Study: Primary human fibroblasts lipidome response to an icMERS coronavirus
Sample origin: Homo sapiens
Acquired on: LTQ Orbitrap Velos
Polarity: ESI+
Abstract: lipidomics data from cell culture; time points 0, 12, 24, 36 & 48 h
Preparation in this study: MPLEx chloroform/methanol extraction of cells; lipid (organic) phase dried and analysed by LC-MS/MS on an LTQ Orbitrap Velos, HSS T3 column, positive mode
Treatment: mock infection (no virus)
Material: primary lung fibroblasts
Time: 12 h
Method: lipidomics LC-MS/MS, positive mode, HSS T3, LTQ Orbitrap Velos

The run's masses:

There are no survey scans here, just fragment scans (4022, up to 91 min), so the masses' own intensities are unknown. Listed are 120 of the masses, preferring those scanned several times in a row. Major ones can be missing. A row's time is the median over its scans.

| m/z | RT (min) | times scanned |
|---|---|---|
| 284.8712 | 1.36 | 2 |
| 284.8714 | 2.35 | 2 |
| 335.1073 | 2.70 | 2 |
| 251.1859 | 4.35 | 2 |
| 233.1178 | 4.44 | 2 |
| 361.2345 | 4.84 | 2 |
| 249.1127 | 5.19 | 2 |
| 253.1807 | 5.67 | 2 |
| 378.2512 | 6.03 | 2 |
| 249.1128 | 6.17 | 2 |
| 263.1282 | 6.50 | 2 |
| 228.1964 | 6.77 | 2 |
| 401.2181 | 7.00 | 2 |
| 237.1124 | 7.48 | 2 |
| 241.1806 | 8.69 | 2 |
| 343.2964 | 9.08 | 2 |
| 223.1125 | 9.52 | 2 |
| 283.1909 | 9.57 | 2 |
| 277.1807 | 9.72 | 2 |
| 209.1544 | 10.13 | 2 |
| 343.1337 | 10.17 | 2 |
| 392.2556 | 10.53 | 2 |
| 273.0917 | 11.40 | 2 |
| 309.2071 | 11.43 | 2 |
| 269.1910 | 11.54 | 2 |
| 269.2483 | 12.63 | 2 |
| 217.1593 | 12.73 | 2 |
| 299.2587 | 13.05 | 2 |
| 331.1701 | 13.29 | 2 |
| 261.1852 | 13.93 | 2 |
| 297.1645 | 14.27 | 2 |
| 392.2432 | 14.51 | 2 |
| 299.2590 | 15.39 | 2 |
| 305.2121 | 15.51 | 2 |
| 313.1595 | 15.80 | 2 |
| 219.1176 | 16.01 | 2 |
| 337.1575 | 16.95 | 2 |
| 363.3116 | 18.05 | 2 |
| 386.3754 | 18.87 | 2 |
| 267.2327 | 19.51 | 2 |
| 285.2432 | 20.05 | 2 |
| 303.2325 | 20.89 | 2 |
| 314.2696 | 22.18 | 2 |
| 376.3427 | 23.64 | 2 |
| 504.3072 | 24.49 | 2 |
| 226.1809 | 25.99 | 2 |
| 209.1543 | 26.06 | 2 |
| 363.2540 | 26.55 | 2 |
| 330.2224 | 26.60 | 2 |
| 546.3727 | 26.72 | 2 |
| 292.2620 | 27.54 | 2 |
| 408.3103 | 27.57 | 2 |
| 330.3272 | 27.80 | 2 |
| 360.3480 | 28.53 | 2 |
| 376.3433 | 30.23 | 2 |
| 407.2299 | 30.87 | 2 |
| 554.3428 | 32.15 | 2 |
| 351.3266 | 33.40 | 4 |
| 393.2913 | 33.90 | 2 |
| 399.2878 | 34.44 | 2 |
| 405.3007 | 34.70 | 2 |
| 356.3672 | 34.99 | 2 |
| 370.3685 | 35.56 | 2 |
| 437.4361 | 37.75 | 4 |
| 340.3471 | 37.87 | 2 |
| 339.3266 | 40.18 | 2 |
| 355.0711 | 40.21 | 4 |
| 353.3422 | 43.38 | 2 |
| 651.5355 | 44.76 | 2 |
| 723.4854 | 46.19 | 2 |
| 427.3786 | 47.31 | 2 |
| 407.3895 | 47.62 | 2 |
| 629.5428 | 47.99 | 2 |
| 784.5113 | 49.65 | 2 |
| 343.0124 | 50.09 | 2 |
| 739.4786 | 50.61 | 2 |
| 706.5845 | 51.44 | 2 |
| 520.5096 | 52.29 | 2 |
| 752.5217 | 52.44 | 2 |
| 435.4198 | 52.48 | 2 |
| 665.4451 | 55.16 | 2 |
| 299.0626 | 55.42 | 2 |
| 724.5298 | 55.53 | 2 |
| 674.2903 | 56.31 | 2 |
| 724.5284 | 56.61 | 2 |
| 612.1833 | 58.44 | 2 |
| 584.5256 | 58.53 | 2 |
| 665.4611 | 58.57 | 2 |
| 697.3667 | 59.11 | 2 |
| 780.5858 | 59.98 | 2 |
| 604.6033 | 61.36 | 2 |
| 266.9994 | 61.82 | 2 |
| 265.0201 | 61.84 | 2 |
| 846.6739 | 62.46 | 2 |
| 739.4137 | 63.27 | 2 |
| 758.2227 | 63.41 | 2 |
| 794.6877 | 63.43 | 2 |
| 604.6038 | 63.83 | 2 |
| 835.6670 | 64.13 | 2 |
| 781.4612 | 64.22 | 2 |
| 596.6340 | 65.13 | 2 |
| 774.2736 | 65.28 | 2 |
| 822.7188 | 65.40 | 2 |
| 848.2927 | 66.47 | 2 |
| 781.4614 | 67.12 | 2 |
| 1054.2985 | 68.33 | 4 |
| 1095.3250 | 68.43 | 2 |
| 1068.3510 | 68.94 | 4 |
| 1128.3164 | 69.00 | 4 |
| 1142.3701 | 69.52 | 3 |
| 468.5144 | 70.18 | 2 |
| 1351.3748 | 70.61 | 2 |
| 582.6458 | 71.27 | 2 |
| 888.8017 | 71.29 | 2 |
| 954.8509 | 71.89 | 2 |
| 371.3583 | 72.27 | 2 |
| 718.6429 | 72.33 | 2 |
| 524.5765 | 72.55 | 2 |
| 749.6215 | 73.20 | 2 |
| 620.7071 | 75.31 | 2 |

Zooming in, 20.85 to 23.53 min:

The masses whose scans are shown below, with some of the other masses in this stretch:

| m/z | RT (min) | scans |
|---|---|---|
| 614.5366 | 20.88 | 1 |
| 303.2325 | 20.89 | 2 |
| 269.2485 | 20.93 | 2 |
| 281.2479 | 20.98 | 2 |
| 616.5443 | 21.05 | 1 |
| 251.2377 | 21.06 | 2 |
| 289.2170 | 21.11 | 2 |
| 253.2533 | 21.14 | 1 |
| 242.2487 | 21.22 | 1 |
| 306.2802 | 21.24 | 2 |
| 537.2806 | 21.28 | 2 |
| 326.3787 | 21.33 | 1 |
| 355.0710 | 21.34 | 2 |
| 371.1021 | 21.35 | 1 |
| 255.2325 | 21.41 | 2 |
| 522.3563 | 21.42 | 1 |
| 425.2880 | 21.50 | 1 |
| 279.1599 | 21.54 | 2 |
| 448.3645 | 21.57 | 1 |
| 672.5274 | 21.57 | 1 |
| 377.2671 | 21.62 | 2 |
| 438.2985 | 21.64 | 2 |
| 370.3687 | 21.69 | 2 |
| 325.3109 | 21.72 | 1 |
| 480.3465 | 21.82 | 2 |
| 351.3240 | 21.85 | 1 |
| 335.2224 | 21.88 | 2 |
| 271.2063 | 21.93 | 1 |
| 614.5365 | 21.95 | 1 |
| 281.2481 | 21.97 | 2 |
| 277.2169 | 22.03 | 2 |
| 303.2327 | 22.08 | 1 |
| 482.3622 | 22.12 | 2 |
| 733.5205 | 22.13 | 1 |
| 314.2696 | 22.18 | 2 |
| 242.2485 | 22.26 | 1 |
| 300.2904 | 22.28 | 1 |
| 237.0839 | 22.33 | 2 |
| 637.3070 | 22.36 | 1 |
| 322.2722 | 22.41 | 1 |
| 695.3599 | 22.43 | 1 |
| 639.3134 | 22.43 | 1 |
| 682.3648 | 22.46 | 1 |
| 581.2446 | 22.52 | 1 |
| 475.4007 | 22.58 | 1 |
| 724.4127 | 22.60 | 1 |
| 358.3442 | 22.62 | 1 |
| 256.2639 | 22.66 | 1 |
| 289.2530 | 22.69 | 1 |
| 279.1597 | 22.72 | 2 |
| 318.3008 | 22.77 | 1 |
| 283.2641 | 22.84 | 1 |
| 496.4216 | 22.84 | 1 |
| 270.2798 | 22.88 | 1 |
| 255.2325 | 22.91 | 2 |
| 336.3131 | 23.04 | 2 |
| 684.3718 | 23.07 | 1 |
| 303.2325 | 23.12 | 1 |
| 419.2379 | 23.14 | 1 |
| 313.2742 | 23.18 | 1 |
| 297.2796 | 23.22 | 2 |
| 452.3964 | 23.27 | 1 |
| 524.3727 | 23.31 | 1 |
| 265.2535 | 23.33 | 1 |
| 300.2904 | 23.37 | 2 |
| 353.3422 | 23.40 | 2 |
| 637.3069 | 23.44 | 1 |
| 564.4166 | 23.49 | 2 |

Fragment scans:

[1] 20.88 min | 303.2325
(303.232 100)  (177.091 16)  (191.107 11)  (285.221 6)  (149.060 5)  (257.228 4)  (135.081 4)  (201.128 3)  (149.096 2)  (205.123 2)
Ion formula C20H31O2+; adduct and structure open.
Fragment ions: 303.232 = C20H31O2+ precursor; 285.221 = C20H29O+ (loss of H2O); 257.228 = C19H29+ (loss of CH2O2); 205.123 = C13H17O2+ (loss of C7H14); 201.128 = C14H17O+; 191.107 = C12H15O2+; 177.091 = C11H13O2+; 149.096 = C10H13O+; 149.060 = C9H9O2+; 135.081 = C9H11O+

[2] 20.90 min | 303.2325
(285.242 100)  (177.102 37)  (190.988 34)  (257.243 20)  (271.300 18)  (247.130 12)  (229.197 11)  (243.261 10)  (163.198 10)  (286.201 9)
Ion formula C20H31O2+; adduct and structure open. A better scan would help confirm this. Much of the strong signal is not assigned to this ion.

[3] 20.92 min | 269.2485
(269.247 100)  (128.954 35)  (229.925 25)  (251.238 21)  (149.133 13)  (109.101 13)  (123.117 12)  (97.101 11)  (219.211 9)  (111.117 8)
Ion C17H33O2+, likely [M+H]+ of C17H32O2; structure open.

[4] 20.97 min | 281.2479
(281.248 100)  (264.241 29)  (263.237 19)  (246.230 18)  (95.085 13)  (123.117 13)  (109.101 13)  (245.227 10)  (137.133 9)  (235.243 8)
Ion formula C18H33O2+; adduct and structure open.
Fragment ions: 281.248 = C18H33O2+ precursor; 263.237 = C18H31O+ (loss of H2O); 245.227 = C18H29+ (loss of 2 H2O); 235.243 = C17H31+ (loss of CH2O2); 137.133 = C10H17+; 123.117 = C9H15+; 109.101 = C8H13+; 95.085 = C7H11+

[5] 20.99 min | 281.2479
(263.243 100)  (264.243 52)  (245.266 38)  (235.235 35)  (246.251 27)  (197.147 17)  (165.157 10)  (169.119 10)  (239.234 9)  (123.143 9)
Ion formula probably C18H33O2+. Much of the strong signal is not assigned to this ion.

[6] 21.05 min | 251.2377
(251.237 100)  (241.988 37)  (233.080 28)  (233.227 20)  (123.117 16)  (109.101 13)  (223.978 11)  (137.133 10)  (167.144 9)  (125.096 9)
Ion formula C17H31O+; adduct and structure open.
Fragment ions: 251.237 = C17H31O+ precursor; 233.227 = C17H29+ (loss of H2O); 167.144 = C11H19O+ (loss of C6H12); 137.133 = C10H17+; 125.096 = C8H13O+; 123.117 = C9H15+; 109.101 = C8H13+

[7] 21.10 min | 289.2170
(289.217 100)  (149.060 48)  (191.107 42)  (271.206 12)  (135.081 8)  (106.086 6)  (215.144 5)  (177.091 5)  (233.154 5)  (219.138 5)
Ion formula C19H29O2+; adduct and structure open.
Fragment ions: 289.217 = C19H29O2+ precursor; 271.206 = C19H27O+ (loss of H2O); 233.154 = C15H21O2+ (loss of C4H8); 219.138 = C14H19O2+ (loss of C5H10); 215.144 = C15H19O+ (loss of C4H10O); 191.107 = C12H15O2+ (loss of C7H14); 177.091 = C11H13O2+; 149.060 = C9H9O2+; 135.081 = C9H11O+

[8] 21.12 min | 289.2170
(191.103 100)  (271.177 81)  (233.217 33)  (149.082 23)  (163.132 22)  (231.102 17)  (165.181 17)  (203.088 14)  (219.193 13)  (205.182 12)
Ion formula C19H29O2+; adduct and structure open. A better scan would help confirm this. Much of the strong signal is not assigned to this ion.

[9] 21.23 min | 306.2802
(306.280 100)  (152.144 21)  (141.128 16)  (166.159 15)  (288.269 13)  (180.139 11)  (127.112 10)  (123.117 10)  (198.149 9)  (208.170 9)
Ion formula probably C20H36NO+. A better scan would help confirm this.
Fragment ions: 306.280 = C20H36NO+ precursor; 288.269 = C20H34N+ (loss of H2O); 208.170 = C13H22NO+ (loss of C7H14); 180.139 = C11H18NO+; 166.159 = C11H20N+; 152.144 = C10H18N+; 141.128 = C9H17O+; 127.112 = C8H15O+; 123.117 = C9H15+

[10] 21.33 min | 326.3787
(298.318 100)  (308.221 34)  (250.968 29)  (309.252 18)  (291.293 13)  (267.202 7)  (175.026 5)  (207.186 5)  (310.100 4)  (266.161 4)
Ion formula probably C22H48N+. Much of the strong signal is not assigned to this ion.

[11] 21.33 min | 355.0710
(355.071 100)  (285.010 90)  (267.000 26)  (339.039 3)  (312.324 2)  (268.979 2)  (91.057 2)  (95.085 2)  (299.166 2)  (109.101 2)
Likely siloxane background ion.

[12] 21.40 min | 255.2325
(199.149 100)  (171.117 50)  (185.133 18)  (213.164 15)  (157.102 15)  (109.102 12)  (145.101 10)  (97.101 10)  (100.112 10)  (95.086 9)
Ion C16H31O2+, likely [M+H]+ of C16H30O2; structure open.

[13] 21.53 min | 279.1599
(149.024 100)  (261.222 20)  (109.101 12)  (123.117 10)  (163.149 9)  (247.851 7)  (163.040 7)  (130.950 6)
Ion C16H23O4+, likely [M+H]+ of C16H22O4; structure open. Class: Benzene and substituted derivatives.
Fragment ions: 163.149 = C12H19+; 163.040 = C9H7O3+; 149.024 = C8H5O3+; 123.117 = C9H15+; 109.101 = C8H13+

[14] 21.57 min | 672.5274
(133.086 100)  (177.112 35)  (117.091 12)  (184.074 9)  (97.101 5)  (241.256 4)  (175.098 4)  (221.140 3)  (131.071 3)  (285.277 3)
Ion C34H74NO11+, likely [M+NH4]+ of C34H70O11; structure open. Class: Organooxygen compounds.
Ranked candidates for C34H70O11 [M+NH4]+: CCCCCCCCCCCCCCOCCOCCOCCOCCOCCOCCOCCOCCOCCOCCO 0.49; none of these 0.51
Fragment ions: 177.112 = C8H17O4+; 133.086 = C6H13O3+; 117.091 = C6H13O2+; 97.101 = C7H13+

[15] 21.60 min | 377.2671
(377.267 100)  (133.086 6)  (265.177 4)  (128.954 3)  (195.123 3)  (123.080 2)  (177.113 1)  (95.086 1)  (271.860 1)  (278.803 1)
Ion formula probably C21H38NaO4+. A better scan would help confirm this.
Fragment ions: 377.267 = C21H38NaO4+ precursor; 265.177 = C14H26NaO3+; 123.080 = C8H11O+; 95.086 = C7H11+

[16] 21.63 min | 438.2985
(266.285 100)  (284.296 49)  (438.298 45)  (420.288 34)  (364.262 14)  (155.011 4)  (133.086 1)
LPE O-16:1, C21H44NO6P, [M+H]+ (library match). Double-bond position and branching are not determined. (ether lysophosphatidylethanolamine).
Fragment ions: 438.298 = C21H45NO6P+ precursor; 420.288 = C21H43NO5P+ (loss of H2O); 364.262 = C18H39NO4P+ (loss of C3H6O2); 284.296 = C18H38NO+; 266.285 = C18H36N+; 155.011 = C3H8O5P+

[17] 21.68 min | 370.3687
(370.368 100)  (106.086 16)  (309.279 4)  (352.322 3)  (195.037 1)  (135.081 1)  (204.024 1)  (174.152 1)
Ion formula probably C23H48NO2+.
Ranked candidates: 2-[2-hydroxyethyl-[(Z)-nonadec-10-en-2-yl]amino]ethanol, CCCCCCCCC=CCCCCCCCC(C)N(CCO)CCO as [M+H]+ 0.13; 18-cyclopentyloctadecanoic acid, O=C(O)CCCCCCCCCCCCCCCCCC1CCCC1 as [M+NH4]+ 0.06; 2-[2-hydroxyethyl(nonadec-1-enyl)amino]ethanol, CCCCCCCCCCCCCCCCCC=CN(CCO)CCO as [M+H]+ 0.04; none of these 0.77
Fragment ions: 370.368 = C23H48NO2+ precursor; 106.086 = C4H12NO2+

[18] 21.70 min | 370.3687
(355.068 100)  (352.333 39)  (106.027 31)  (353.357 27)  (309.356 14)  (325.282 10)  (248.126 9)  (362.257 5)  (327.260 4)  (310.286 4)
Ion formula probably C23H48NO2+. Much of the strong signal is not assigned to this ion.

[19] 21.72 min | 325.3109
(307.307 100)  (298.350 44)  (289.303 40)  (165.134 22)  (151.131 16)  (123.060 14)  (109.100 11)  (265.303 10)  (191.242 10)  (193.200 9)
Ion formula probably C21H41O2+. A better scan would help confirm this. Much of the strong signal is not assigned to this ion.

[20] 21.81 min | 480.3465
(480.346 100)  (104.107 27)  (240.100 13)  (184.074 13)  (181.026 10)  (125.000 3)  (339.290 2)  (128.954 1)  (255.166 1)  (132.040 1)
Ion C24H51NO6P+, likely [M+H]+ of C24H50NO6P; structure open. Class: Glycerophospholipids.
Fragment ions: 480.346 = C24H51NO6P+ precursor; 339.290 = C21H39O3+; 240.100 = C8H19NO5P+; 184.074 = C5H15NO4P+; 181.026 = C5H10O5P+; 125.000 = C2H6O4P+; 104.107 = C5H14NO+

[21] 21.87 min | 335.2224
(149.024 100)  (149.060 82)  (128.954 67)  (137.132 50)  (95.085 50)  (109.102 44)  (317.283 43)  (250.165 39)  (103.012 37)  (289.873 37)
Ion formula C20H31O4+; adduct and structure open.

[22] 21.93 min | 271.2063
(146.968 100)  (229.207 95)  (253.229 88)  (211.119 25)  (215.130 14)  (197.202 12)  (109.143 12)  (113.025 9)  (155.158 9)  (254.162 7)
Ion formula C19H27O+; adduct and structure open. A better scan would help confirm this. Much of the strong signal is not assigned to this ion.

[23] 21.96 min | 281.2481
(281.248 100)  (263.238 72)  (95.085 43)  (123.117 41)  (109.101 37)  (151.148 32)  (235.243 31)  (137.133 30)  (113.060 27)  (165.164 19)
Ion formula C18H33O2+; adduct and structure open.
Fragment ions: 281.248 = C18H33O2+ precursor; 263.238 = C18H31O+ (loss of H2O); 235.243 = C17H31+ (loss of CH2O2); 165.164 = C12H21+; 151.148 = C11H19+; 137.133 = C10H17+; 123.117 = C9H15+; 113.060 = C6H9O2+; 109.101 = C8H13+; 95.085 = C7H11+

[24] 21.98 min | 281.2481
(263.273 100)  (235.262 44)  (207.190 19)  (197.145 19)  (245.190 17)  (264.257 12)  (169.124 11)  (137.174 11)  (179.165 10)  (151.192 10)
Ion formula C18H33O2+; adduct and structure open. A better scan would help confirm this. Much of the strong signal is not assigned to this ion.

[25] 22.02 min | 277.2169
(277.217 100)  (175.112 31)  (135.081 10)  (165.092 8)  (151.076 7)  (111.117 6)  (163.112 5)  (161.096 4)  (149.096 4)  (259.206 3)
Ion formula C18H29O2+; adduct and structure open.
Fragment ions: 277.217 = C18H29O2+ precursor; 259.206 = C18H27O+ (loss of H2O); 175.112 = C12H15O+; 165.092 = C10H13O2+; 163.112 = C11H15O+; 161.096 = C11H13O+; 151.076 = C9H11O2+; 149.096 = C10H13O+; 135.081 = C9H11O+; 111.117 = C8H15+

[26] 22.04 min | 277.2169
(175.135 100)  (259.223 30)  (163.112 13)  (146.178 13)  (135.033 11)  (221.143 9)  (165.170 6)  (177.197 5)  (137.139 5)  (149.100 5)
Ion formula C18H29O2+; adduct and structure open. A better scan would help confirm this. Much of the strong signal is not assigned to this ion.

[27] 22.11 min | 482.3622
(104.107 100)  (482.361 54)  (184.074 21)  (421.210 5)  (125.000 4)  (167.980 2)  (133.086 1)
Probably LPC O-16:0, C24H52NO6P, as [M+H]+.
Fragment ions: 482.361 = C24H53NO6P+ precursor; 184.074 = C5H15NO4P+; 125.000 = C2H6O4P+; 104.107 = C5H14NO+

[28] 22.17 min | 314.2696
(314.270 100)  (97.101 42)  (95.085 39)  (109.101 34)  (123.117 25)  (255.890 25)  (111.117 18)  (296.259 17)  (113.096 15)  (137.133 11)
Ion C18H36NO3+, likely [M+H]+ of C18H35NO3; structure open.
Fragment ions: 314.270 = C18H36NO3+ precursor; 296.259 = C18H34NO2+ (loss of H2O); 137.133 = C10H17+; 123.117 = C9H15+; 113.096 = C7H13O+; 111.117 = C8H15+; 109.101 = C8H13+; 97.101 = C7H13+; 95.085 = C7H11+

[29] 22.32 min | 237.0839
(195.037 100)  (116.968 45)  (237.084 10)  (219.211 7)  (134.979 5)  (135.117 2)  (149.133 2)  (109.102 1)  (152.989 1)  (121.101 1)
Likely inorganic or metal-containing ion.

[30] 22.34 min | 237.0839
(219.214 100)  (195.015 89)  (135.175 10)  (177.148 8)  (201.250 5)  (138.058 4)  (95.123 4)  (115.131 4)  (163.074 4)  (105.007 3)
Likely inorganic or metal-containing ion. A better scan would help confirm this.

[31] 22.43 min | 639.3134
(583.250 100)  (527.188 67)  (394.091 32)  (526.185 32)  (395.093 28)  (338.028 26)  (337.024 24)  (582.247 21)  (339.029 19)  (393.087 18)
Losses from the precursor: C4H8 to 583.250.

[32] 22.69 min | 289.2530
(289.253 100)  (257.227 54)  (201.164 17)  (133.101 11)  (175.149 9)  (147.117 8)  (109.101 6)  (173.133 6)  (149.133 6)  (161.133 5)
Ion formula C20H33O+; adduct and structure open.
Fragment ions: 289.253 = C20H33O+ precursor; 257.227 = C19H29+ (loss of CH4O); 201.164 = C15H21+ (loss of C5H12O); 175.149 = C13H19+; 173.133 = C13H17+; 161.133 = C12H17+; 149.133 = C11H17+; 147.117 = C11H15+; 133.101 = C10H13+; 109.101 = C8H13+

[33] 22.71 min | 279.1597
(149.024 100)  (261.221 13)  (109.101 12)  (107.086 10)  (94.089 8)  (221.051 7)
Ion C16H23O4+, likely [M+H]+ of C16H22O4; structure open. Class: Benzene and substituted derivatives.
Fragment ions: 149.024 = C8H5O3+; 109.101 = C8H13+; 107.086 = C8H11+

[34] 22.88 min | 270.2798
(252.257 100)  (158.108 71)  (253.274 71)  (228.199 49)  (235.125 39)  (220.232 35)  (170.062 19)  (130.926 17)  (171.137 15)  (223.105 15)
Ion formula probably C17H36NO+. Much of the strong signal is not assigned to this ion.

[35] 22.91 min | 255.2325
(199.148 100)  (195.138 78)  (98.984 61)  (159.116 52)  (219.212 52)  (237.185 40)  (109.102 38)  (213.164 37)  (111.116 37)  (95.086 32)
Ion formula probably C16H31O2+.

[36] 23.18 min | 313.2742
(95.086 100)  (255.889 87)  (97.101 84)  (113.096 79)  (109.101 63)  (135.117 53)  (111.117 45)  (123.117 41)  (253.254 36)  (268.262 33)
Ion C19H37O3+, likely [M+H]+ of C19H36O3; structure open.
Fragment ions: 253.254 = C17H33O+ (loss of C2H4O2); 135.117 = C10H15+; 123.117 = C9H15+; 113.096 = C7H13O+; 111.117 = C8H15+; 109.101 = C8H13+; 97.101 = C7H13+; 95.086 = C7H11+

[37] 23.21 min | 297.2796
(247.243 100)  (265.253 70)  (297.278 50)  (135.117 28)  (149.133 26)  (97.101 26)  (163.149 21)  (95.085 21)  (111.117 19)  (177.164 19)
Ion C19H37O2+, likely [M+H]+ of C19H36O2; structure open. Class: Fatty Acyls.
Fragment ions: 297.278 = C19H37O2+ precursor; 265.253 = C18H33O+ (loss of CH4O); 247.243 = C18H31+; 163.149 = C12H19+; 149.133 = C11H17+; 135.117 = C10H15+; 111.117 = C8H15+; 97.101 = C7H13+; 95.085 = C7H11+

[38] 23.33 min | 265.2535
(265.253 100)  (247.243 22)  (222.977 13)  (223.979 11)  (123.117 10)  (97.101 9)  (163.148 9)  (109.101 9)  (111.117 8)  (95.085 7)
Ion formula C18H33O+; adduct and structure open. Class: Fatty Acyls.
Fragment ions: 265.253 = C18H33O+ precursor; 247.243 = C18H31+ (loss of H2O); 163.148 = C12H19+; 123.117 = C9H15+; 111.117 = C8H15+; 109.101 = C8H13+; 97.101 = C7H13+; 95.085 = C7H11+

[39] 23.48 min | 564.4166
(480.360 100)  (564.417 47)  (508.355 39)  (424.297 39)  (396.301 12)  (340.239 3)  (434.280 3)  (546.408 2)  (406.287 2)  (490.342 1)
Ion formula probably C35H54N3O3+.
Fragment ions: 564.417 = C35H54N3O3+ precursor; 508.355 = C31H46N3O3+ (loss of C4H8); 480.360 = C30H46N3O2+ (loss of C5H8O); 424.297 = C26H38N3O2+; 396.301 = C25H38N3O+

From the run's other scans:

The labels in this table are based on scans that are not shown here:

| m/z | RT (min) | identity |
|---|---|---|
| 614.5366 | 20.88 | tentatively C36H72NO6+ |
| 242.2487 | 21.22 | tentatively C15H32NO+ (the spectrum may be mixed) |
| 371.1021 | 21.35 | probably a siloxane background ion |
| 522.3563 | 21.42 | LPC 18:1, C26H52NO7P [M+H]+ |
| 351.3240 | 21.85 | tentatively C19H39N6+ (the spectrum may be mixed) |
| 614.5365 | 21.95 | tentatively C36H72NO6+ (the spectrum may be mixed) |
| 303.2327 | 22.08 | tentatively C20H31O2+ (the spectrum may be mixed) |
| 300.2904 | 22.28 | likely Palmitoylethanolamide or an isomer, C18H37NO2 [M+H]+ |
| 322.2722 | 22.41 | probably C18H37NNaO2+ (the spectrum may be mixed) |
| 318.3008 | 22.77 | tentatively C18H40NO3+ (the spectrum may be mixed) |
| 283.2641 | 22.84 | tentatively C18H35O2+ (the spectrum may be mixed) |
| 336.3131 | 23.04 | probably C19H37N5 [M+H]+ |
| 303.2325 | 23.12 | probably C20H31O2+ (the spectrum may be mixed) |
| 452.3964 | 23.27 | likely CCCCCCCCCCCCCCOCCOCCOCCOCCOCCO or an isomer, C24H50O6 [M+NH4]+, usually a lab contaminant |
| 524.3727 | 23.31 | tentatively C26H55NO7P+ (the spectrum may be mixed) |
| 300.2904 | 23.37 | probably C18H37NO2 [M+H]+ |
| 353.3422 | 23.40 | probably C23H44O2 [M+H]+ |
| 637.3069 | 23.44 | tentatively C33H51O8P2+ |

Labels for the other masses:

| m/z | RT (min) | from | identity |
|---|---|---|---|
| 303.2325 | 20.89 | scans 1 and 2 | C20H31O2+ |
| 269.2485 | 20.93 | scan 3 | probably C17H32O2 [M+H]+ |
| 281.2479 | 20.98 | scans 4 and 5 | C18H33O2+ |
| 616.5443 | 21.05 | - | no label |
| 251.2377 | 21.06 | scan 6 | C17H31O+ |
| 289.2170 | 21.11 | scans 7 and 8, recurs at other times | C19H29O2+ (perhaps background, or a peak's tail) |
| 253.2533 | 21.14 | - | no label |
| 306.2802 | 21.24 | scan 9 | tentatively C20H36NO+ |
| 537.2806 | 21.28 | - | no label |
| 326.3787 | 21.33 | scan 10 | tentatively C22H48N+ (the spectrum may be mixed) |
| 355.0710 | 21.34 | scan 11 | probably a siloxane background ion |
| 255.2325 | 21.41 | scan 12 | probably C16H30O2 [M+H]+ |
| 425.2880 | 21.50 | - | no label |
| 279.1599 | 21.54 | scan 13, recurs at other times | probably C16H22O4 [M+H]+ (perhaps background, or a peak's tail) |
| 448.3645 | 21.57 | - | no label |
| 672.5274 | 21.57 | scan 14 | probably C34H70O11 [M+NH4]+ |
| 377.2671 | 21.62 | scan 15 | tentatively C21H38NaO4+ |
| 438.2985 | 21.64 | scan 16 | putatively LPE O-16:1, C21H44NO6P [M+H]+ |
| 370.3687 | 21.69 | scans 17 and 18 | tentatively C23H48NO2+ |
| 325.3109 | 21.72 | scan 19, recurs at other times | tentatively C21H41O2+ (the spectrum may be mixed) (perhaps background, or a peak's tail) |
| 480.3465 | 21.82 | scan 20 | probably C24H50NO6P [M+H]+ |
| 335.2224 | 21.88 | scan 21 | probably C20H31O4+ |
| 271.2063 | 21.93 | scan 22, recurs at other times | probably C19H27O+ (the spectrum may be mixed) (perhaps background, or a peak's tail) |
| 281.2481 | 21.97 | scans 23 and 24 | C18H33O2+ |
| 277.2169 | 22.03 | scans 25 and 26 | C18H29O2+ |
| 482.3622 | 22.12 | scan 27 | likely LPC O-16:0, C24H52NO6P [M+H]+ |
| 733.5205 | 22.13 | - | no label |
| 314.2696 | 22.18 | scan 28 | probably C18H35NO3 [M+H]+ |
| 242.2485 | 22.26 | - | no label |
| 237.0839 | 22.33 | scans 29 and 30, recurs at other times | probably an inorganic or metal-containing ion (perhaps background, or a peak's tail) |
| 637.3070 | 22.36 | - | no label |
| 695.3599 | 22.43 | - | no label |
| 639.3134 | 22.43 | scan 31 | no label |
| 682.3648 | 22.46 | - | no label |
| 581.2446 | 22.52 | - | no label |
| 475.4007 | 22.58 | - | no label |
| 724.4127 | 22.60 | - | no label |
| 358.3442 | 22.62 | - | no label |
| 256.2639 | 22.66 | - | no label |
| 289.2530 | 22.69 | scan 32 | C20H33O+ |
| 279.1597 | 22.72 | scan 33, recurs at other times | probably C16H22O4 [M+H]+ (perhaps background, or a peak's tail) |
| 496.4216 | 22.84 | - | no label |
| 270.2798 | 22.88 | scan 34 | tentatively C17H36NO+ (the spectrum may be mixed) |
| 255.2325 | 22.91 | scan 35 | tentatively C16H31O2+ |
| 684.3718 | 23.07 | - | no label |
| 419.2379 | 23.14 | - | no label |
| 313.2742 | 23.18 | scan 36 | probably C19H36O3 [M+H]+ |
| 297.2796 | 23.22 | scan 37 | probably C19H36O2 [M+H]+ |
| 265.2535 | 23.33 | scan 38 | C18H33O+ |
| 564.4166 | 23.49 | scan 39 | tentatively C35H54N3O3+ |